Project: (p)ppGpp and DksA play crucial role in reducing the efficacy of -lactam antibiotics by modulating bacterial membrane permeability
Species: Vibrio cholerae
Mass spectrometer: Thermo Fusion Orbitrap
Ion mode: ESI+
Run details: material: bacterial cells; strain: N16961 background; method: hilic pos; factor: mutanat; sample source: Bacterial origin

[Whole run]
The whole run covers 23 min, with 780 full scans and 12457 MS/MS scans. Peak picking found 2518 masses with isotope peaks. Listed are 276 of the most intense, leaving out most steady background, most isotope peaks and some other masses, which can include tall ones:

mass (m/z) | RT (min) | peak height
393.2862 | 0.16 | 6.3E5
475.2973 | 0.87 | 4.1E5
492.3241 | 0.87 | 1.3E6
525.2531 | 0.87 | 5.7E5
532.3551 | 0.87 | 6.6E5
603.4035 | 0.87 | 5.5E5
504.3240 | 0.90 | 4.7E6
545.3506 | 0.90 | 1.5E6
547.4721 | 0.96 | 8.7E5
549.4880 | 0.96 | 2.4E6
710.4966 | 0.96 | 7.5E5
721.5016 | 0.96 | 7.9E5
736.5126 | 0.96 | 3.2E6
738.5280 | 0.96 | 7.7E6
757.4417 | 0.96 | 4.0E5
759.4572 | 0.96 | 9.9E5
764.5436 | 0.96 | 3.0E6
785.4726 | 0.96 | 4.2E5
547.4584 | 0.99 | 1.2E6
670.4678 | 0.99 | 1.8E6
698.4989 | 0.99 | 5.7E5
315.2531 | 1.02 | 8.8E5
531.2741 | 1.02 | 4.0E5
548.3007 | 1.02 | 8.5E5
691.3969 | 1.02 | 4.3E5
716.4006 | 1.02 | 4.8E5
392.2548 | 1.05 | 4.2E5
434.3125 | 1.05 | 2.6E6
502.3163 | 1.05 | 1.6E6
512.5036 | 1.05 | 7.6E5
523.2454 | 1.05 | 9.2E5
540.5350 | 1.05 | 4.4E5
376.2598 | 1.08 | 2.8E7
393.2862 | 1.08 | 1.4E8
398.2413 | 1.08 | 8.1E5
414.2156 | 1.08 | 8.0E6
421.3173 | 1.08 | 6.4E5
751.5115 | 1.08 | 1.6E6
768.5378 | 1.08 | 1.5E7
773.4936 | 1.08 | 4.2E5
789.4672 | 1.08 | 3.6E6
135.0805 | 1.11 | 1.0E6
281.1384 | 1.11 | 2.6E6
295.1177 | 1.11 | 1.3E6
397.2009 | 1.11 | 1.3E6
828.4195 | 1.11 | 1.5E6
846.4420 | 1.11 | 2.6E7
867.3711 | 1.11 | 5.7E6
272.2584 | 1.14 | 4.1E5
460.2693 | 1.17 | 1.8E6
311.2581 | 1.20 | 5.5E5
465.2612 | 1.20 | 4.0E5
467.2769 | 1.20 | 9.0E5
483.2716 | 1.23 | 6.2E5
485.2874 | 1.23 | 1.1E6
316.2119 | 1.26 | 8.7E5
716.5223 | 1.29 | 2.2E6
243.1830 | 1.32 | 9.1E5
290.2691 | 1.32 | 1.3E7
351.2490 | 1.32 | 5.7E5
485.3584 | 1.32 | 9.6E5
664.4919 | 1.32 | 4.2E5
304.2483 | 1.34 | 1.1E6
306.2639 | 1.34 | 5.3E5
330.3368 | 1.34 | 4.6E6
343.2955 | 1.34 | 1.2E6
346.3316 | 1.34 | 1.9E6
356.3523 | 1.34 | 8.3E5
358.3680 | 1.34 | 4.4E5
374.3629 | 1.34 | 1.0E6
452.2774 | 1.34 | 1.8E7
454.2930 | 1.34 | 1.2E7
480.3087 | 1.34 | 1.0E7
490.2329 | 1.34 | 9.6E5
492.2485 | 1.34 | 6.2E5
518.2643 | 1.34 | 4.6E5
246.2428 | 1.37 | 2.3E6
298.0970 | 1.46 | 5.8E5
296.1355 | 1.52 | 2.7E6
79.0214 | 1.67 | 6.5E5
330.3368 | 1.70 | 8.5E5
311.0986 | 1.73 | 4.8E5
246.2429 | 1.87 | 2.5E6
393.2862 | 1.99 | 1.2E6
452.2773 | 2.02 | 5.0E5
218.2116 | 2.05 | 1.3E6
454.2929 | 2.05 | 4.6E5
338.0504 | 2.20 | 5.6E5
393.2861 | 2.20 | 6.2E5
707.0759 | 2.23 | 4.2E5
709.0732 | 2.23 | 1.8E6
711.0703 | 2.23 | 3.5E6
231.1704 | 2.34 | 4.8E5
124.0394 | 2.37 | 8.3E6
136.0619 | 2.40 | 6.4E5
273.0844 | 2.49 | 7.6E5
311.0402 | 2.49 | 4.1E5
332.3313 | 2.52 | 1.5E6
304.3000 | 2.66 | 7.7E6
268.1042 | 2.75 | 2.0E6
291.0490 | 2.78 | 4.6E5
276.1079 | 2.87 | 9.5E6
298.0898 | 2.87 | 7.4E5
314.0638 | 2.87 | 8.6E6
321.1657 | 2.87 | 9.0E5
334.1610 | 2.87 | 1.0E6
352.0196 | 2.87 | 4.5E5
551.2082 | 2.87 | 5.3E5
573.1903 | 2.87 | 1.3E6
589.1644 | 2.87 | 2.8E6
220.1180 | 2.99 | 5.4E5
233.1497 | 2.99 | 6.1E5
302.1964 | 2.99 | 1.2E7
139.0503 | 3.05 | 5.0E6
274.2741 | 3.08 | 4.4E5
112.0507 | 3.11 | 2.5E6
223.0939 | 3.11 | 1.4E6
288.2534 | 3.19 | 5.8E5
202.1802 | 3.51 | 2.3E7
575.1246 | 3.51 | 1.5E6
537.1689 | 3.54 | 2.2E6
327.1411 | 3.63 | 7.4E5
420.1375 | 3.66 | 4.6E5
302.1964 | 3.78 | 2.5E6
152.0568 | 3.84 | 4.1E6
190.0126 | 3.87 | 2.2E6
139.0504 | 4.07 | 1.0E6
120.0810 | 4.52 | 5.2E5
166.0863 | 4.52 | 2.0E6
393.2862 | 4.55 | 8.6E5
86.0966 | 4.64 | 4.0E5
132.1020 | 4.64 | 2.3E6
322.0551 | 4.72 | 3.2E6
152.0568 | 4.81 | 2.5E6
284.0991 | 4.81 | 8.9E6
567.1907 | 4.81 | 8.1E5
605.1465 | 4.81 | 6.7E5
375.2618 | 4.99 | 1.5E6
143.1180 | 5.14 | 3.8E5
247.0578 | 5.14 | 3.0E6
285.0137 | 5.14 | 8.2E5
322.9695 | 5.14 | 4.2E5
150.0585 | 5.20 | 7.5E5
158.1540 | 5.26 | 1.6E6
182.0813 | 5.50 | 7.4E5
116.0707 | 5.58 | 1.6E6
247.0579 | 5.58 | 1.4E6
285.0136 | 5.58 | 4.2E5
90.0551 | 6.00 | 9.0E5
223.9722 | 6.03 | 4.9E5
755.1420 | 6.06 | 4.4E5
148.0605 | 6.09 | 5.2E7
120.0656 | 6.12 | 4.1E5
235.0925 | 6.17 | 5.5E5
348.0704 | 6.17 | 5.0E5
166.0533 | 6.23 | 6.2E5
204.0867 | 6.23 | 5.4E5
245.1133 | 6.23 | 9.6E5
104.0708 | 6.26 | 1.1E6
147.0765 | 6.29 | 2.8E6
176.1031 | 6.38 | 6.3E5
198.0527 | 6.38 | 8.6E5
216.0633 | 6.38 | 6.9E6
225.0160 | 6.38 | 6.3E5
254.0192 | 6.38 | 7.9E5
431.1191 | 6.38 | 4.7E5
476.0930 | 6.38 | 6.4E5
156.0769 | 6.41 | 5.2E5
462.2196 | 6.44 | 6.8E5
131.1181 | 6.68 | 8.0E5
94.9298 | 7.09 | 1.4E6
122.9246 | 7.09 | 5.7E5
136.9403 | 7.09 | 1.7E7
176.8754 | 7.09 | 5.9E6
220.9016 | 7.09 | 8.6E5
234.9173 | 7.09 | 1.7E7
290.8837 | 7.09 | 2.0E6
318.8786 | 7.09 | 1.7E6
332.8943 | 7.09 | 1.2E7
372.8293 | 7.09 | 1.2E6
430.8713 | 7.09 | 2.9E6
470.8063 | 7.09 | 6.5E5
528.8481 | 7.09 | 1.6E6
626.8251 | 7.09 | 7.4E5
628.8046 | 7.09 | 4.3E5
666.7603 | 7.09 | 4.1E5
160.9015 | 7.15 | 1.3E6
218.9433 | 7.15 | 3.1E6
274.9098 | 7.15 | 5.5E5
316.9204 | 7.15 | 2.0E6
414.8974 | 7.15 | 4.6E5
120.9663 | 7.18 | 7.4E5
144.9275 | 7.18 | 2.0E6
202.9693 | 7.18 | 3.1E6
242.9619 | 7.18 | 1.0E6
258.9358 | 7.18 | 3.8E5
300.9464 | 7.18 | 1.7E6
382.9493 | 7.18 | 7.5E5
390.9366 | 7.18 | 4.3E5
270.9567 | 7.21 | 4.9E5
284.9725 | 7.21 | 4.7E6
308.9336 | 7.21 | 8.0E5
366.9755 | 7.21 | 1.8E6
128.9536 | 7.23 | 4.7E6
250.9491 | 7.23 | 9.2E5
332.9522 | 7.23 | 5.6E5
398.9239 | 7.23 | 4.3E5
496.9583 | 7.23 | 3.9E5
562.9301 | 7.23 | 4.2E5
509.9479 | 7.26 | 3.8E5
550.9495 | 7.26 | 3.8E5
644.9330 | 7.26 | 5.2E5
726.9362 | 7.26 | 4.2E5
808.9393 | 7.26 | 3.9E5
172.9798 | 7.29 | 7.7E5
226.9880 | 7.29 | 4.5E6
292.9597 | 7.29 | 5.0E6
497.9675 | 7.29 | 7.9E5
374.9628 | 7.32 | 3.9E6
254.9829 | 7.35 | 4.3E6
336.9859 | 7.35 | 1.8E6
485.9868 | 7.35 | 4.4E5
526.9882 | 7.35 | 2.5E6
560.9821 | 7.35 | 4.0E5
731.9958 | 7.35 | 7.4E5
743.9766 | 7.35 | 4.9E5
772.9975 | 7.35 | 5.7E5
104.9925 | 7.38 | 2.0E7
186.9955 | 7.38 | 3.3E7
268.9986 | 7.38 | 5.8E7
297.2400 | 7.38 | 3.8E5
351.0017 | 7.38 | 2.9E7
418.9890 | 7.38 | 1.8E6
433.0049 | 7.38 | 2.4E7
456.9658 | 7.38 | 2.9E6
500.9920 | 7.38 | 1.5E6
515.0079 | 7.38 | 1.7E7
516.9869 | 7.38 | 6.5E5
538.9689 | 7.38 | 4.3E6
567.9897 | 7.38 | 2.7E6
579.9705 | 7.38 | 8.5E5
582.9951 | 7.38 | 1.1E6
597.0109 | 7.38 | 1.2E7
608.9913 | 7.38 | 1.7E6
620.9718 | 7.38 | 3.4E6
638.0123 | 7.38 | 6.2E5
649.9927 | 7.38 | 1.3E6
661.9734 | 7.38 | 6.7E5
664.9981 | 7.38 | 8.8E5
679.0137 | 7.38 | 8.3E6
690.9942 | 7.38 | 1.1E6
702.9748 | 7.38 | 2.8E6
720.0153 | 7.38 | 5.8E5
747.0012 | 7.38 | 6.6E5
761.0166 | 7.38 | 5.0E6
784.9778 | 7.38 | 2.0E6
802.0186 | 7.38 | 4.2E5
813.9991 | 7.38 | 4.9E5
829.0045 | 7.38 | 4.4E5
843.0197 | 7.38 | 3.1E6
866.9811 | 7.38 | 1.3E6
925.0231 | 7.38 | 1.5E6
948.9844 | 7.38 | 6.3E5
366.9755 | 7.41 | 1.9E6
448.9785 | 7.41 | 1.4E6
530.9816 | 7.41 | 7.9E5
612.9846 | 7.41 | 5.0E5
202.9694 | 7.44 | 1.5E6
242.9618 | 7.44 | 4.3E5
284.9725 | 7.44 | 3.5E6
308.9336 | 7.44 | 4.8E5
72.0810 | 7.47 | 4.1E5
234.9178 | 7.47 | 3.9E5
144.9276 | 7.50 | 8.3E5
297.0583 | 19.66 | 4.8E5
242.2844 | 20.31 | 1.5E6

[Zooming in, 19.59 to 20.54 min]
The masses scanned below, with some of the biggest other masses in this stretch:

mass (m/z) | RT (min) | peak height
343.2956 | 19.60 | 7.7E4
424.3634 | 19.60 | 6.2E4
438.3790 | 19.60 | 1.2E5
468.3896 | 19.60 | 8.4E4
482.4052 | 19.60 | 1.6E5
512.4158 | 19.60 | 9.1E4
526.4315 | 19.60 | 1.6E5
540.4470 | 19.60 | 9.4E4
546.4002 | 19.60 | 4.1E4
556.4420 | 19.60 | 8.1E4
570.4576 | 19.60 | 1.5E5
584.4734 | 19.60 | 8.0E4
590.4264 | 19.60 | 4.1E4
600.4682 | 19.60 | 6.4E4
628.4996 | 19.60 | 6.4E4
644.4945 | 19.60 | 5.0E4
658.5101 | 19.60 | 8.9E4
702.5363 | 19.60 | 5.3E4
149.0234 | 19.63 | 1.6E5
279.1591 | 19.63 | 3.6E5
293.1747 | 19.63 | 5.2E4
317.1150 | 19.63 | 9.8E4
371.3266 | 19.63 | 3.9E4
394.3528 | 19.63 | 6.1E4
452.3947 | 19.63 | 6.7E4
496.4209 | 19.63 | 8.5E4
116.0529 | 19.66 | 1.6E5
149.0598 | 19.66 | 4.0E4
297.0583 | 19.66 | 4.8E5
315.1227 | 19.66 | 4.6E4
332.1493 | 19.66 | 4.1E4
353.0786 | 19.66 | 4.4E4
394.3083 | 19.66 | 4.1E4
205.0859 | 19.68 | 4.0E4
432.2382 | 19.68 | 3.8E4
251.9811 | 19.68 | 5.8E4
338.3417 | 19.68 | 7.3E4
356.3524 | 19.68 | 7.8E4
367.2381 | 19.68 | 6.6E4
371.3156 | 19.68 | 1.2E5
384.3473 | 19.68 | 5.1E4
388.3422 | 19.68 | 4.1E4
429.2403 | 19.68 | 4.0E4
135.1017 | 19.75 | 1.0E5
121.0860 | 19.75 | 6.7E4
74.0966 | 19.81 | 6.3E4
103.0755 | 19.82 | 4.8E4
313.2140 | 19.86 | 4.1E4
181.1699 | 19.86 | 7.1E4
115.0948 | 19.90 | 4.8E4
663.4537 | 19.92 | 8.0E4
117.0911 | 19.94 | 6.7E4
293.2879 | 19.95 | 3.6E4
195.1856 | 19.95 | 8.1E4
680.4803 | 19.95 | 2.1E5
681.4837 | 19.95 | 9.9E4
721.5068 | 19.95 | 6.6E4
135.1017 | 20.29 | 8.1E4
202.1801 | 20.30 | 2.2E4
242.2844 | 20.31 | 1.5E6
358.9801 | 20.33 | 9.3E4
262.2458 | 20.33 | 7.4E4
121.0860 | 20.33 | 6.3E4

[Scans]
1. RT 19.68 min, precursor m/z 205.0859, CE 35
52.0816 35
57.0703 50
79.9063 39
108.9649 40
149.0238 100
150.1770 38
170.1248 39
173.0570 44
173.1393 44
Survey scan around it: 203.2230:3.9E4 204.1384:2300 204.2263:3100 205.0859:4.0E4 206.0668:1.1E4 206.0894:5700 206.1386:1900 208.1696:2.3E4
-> Composition C12H13O3+; not identified further. Some main peaks are unassigned, so the spectrum may be mixed.

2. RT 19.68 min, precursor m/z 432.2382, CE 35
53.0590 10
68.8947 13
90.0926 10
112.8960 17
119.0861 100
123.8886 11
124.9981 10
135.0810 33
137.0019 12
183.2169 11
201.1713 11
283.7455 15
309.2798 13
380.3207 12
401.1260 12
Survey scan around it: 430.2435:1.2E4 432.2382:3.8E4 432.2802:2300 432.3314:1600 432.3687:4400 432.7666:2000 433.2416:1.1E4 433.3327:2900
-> Tentative composition C24H34NO6+. Confidence 0.81.
Assigned peaks:
- 135.0810: C9H11O+
- 119.0861: C9H11+
- 90.0926: C4H12NO+

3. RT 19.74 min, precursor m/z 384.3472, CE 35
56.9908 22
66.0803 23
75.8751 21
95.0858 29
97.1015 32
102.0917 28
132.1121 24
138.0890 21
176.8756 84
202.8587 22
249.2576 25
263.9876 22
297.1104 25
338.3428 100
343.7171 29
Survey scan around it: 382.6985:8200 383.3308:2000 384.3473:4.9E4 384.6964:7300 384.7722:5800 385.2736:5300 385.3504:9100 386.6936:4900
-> Composition C23H46NO3+; not identified further. Some main peaks are unassigned, so the spectrum may be mixed.

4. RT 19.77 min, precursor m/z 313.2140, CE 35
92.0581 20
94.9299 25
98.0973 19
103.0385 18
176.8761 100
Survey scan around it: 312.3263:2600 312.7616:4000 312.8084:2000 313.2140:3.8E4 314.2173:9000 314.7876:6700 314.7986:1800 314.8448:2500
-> Composition C16H34KO3+; not identified further. This ion alone may not settle the call. Some main peaks are unassigned, so the spectrum may be mixed.

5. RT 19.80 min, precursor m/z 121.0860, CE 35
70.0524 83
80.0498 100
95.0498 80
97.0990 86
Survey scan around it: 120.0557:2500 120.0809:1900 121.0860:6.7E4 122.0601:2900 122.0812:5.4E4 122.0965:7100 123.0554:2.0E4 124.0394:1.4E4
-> Tentative composition C5H13O3+. Some main peaks are unassigned, so the spectrum may be mixed.

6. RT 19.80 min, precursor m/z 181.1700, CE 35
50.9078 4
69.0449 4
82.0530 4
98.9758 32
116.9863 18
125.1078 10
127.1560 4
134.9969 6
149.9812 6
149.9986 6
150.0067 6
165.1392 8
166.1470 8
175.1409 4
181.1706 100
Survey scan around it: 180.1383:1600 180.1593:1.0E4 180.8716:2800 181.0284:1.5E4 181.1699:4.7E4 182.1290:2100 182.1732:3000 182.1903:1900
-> Neutral losses: C4H8 to 125.1078.

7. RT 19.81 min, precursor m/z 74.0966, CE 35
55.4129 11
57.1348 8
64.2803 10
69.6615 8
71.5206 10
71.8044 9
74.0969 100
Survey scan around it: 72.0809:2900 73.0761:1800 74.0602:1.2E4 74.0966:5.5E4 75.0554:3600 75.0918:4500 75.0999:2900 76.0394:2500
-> Composition C4H12N+; not identified further. This scan alone may not settle the call.

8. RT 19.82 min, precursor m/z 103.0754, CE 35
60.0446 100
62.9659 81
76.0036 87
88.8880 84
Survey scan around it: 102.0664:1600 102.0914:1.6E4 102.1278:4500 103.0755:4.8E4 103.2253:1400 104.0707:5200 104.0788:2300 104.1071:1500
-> Ion C5H11O2+, likely [M+H]+ of C5H10O2; structure open. Some main peaks are unassigned, so the spectrum may be mixed.

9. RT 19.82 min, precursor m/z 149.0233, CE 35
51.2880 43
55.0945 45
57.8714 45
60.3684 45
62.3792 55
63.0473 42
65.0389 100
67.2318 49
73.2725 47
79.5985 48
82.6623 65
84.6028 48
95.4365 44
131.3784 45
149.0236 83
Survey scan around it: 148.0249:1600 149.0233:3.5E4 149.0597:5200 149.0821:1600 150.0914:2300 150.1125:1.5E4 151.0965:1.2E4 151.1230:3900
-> Composition C8H5O3+; not identified further. This scan alone may not settle the call. Some main peaks are unassigned, so the spectrum may be mixed.

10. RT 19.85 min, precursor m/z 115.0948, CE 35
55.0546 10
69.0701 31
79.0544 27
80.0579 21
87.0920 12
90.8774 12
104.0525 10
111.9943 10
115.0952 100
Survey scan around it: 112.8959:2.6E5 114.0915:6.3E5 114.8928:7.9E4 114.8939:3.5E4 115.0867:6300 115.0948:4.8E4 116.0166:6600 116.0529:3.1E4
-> Composition C6H12NO+; not identified further. The selected precursor is its M+1 isotope peak. Confidence 0.98. The spectrum may be mixed.

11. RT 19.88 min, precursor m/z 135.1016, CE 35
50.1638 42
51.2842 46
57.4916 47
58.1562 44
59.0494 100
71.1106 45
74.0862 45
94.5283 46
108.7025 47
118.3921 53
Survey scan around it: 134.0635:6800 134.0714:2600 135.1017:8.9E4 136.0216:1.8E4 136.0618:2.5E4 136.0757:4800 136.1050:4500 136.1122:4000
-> Composition C6H15O3+; not identified further. This scan alone may not settle the call. Some main peaks are unassigned, so the spectrum may be mixed.

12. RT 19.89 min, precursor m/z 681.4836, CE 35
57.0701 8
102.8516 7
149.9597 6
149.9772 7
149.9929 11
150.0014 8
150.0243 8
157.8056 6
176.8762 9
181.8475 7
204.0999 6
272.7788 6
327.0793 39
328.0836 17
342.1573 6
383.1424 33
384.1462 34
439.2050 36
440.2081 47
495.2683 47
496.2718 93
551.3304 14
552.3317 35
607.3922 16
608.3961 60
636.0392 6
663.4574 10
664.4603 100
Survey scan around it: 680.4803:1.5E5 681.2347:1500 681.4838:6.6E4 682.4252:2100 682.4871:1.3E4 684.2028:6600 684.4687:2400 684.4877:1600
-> Composition C42H67NO4P+; not identified further. The selected precursor is its M+1 isotope peak.

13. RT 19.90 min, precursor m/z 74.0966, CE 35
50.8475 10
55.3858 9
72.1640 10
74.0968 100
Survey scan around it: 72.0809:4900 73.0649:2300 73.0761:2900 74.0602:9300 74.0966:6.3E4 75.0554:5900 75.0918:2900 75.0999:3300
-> Composition C4H12N+; not identified further. This scan alone may not settle the call.

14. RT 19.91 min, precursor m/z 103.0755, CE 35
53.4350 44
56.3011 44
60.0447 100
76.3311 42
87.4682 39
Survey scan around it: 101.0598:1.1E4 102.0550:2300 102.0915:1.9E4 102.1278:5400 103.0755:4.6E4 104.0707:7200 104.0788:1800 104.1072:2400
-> Composition C5H11O2+; not identified further. This scan alone may not settle the call. Some main peaks are unassigned, so the spectrum may be mixed.

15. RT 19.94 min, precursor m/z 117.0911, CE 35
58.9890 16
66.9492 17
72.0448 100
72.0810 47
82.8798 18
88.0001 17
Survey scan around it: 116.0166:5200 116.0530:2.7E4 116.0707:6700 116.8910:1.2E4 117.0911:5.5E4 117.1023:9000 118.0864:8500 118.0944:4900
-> Tentative composition C6H13O2+. Some main peaks are unassigned, so the spectrum may be mixed.

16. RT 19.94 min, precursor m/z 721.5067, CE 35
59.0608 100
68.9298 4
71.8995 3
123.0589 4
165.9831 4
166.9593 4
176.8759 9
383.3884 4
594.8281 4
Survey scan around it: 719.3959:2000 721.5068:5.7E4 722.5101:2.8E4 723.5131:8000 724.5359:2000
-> Tentative composition C44H70N2O4P+. This ion alone may not settle the call. Confidence 0.69.
Assigned peaks:
- 59.0608: C2H7N2+

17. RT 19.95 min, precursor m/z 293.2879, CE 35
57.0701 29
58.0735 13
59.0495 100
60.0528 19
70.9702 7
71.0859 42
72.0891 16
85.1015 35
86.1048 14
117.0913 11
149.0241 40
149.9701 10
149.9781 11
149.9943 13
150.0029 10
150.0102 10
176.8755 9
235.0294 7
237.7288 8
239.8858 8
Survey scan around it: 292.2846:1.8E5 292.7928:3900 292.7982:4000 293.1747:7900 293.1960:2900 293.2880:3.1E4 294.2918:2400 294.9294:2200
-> Ion C16H38NO3+, likely [M+NH4]+ of C16H34O3; structure open. The selected precursor is its M+1 isotope peak. Confidence 0.89.

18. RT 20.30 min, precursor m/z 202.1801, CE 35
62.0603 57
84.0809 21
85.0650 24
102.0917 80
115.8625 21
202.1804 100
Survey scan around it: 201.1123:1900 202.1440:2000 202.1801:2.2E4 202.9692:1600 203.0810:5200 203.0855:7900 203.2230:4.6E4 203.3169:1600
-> [M+H]+ of C11H23NO2, probably 4-Hydroxy-1-(2-hydroxyethyl)-2,2,6,6-tetramethylpiperidine, CC1(C)CC(O)CC(C)(C)N1CCO. Confidence 0.74.
Possible structures for C11H23NO2 [M+H]+ (probability):
- 4-Hydroxy-1-(2-hydroxyethyl)-2,2,6,6-tetramethylpiperidine, CC1(C)CC(O)CC(C)(C)N1CCO: 0.74
- other: 0.26
Assigned peaks:
- 202.1804: C11H24NO2+ precursor
- 102.0917: C5H12NO+
- 85.0650: C5H9O+
- 84.0809: C5H10N+ tetrahydropyridinium (piperidine type)
- 62.0603: C2H8NO+

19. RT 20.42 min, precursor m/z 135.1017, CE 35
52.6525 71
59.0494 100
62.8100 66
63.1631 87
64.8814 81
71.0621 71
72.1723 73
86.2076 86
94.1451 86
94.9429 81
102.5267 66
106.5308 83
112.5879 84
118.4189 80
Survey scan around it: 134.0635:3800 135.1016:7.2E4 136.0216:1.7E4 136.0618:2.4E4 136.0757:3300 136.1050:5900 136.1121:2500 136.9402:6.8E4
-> Ion C6H15O3+, likely [M+H]+ of C6H14O3; structure open. Some main peaks are unassigned, so the spectrum may be mixed.

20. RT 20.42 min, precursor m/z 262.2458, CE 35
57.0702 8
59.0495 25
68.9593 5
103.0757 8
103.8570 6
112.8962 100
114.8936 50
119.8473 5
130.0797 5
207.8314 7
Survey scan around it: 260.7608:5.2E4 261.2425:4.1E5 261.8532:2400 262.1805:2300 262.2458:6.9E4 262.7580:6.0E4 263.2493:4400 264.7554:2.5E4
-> Composition C15H33O3+; not identified further. The selected precursor is its M+1 isotope peak.

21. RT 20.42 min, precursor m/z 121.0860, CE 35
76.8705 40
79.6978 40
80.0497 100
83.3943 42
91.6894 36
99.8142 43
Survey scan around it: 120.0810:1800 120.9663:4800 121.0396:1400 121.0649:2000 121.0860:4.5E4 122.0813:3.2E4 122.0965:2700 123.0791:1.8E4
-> Tentative composition C5H13O3+. This scan alone may not settle the call. Some main peaks are unassigned, so the spectrum may be mixed.

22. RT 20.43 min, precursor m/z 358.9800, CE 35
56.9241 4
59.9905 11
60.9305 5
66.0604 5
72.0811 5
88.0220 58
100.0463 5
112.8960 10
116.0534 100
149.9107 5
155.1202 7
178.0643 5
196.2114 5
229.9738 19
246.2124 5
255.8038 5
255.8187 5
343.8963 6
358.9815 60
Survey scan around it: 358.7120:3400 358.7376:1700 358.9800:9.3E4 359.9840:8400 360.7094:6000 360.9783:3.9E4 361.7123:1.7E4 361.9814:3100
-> Reads as aluminium adduct ion (AlC15H8O7S+). Confidence 0.62.

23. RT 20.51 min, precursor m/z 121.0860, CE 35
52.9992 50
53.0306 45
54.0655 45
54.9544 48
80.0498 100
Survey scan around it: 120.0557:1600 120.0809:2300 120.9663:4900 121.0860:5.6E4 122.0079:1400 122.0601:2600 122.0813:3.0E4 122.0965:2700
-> Tentative composition C5H13O3+. Some main peaks are unassigned, so the spectrum may be mixed.

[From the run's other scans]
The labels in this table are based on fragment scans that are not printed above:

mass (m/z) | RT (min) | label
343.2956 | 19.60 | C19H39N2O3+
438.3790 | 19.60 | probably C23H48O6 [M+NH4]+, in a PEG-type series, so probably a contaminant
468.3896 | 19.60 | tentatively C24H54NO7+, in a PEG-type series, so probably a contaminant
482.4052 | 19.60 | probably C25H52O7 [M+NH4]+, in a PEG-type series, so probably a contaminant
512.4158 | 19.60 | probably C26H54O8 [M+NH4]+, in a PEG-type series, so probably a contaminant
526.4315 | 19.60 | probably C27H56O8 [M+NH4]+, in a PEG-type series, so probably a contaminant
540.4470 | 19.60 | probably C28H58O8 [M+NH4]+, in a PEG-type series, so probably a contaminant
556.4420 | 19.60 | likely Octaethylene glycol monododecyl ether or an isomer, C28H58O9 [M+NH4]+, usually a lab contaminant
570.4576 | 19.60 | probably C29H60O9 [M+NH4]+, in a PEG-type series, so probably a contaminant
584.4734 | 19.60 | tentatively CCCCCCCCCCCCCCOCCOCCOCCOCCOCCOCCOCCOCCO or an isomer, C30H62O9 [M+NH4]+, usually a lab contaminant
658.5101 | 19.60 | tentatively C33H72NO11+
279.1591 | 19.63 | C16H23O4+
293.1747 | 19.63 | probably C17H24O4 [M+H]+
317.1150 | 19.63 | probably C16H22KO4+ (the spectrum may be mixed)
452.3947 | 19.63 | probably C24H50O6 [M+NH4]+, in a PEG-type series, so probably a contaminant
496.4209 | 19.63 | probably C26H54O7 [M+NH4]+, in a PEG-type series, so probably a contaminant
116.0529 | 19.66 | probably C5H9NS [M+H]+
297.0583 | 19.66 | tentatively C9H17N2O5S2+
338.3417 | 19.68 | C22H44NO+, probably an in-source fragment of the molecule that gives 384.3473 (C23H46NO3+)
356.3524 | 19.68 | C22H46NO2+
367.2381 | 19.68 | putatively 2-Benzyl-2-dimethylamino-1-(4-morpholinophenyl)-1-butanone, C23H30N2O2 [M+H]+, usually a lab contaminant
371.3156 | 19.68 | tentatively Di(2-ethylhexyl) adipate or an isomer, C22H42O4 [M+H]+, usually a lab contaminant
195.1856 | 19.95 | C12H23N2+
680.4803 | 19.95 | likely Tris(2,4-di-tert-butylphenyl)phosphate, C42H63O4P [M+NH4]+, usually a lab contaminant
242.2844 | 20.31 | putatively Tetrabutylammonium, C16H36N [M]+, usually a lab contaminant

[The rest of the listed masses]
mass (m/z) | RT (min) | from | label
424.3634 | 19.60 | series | probably a PEG-type polymer or detergent, one of a series 44.026 Da apart in neutral mass
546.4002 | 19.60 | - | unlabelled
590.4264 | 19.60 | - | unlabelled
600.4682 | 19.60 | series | probably a PEG-type polymer or detergent, one of a series 44.026 Da apart in neutral mass
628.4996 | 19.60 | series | probably a PEG-type polymer or detergent, one of a series 44.026 Da apart in neutral mass
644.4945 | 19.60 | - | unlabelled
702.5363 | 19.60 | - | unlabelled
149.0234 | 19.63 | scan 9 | probably C8H5O3+ (the spectrum may be mixed)
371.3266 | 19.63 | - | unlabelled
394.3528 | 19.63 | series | probably a PEG-type polymer or detergent, one of a series 44.026 Da apart in neutral mass
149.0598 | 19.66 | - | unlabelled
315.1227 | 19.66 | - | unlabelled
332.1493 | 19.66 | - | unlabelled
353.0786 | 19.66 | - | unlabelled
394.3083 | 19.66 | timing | probably [M+K]+ of the molecule that gives 356.3524 (C22H45NO2)
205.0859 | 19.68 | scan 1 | probably C12H13O3+ (the spectrum may be mixed)
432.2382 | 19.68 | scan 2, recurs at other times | tentatively C24H34NO6+ (perhaps background, or a peak's tail)
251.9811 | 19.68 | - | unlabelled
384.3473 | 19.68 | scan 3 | probably C23H46NO3+ (the spectrum may be mixed)
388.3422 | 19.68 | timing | probably [M+NH4]+ of the molecule that gives 371.3156 (tentatively Di(2-ethylhexyl) adipate or an isomer), usually a lab contaminant
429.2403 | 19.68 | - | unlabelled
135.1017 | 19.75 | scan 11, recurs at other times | probably C6H15O3+ (the spectrum may be mixed) (perhaps background, or a peak's tail)
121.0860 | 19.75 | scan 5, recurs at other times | tentatively C5H13O3+ (the spectrum may be mixed) (perhaps background, or a peak's tail)
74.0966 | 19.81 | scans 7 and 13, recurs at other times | probably C4H12N+ (perhaps background, or a peak's tail)
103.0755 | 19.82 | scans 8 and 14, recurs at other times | probably C5H10O2 [M+H]+ (the spectrum may be mixed) (perhaps background, or a peak's tail)
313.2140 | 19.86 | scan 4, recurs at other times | probably C16H34KO3+ (the spectrum may be mixed) (perhaps background, or a peak's tail)
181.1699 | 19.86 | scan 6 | unlabelled
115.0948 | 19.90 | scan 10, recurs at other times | perhaps an isotope peak of C6H12NO+ (perhaps background, or a peak's tail)
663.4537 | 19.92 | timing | probably [M+H]+ of the molecule that gives 680.4803 (likely Tris(2,4-di-tert-butylphenyl)phosphate), usually a lab contaminant
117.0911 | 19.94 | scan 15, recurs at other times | tentatively C6H13O2+ (the spectrum may be mixed) (perhaps background, or a peak's tail)
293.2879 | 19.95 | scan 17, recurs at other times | perhaps an isotope peak of C16H38NO3+ (perhaps background, or a peak's tail)
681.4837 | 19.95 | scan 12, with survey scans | probably an isotope peak of 680.4803
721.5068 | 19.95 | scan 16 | tentatively C44H70N2O4P+
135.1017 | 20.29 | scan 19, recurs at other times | probably C6H14O3 [M+H]+ (the spectrum may be mixed) (perhaps background, or a peak's tail)
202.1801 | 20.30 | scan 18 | likely 4-Hydroxy-1-(2-hydroxyethyl)-2,2,6,6-tetramethylpiperidine, C11H23NO2 [M+H]+, usually a lab contaminant
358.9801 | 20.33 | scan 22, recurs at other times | probably an aluminium adduct ion (perhaps background, or a peak's tail)
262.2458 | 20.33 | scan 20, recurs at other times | perhaps an isotope peak of C15H33O3+ (perhaps background, or a peak's tail)
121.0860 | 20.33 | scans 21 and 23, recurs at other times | tentatively C5H13O3+ (the spectrum may be mixed) (perhaps background, or a peak's tail)

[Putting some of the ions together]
- At 19.68 min, 2 masses probably come from one molecule, tentatively Di(2-ethylhexyl) adipate or an isomer (C22H42O4), usually a lab contaminant: 371.3156 [M+H]+ and 388.3422 [M+NH4]+.
- At 19.68 min, 2 masses probably come from one molecule, C22H45NO2: 356.3524 [M+H]+ and 394.3083 [M+K]+.
- At 19.95 min, 2 masses probably come from one molecule, likely Tris(2,4-di-tert-butylphenyl)phosphate (C42H63O4P), usually a lab contaminant: 680.4803 [M+NH4]+ and 663.4537 [M+H]+.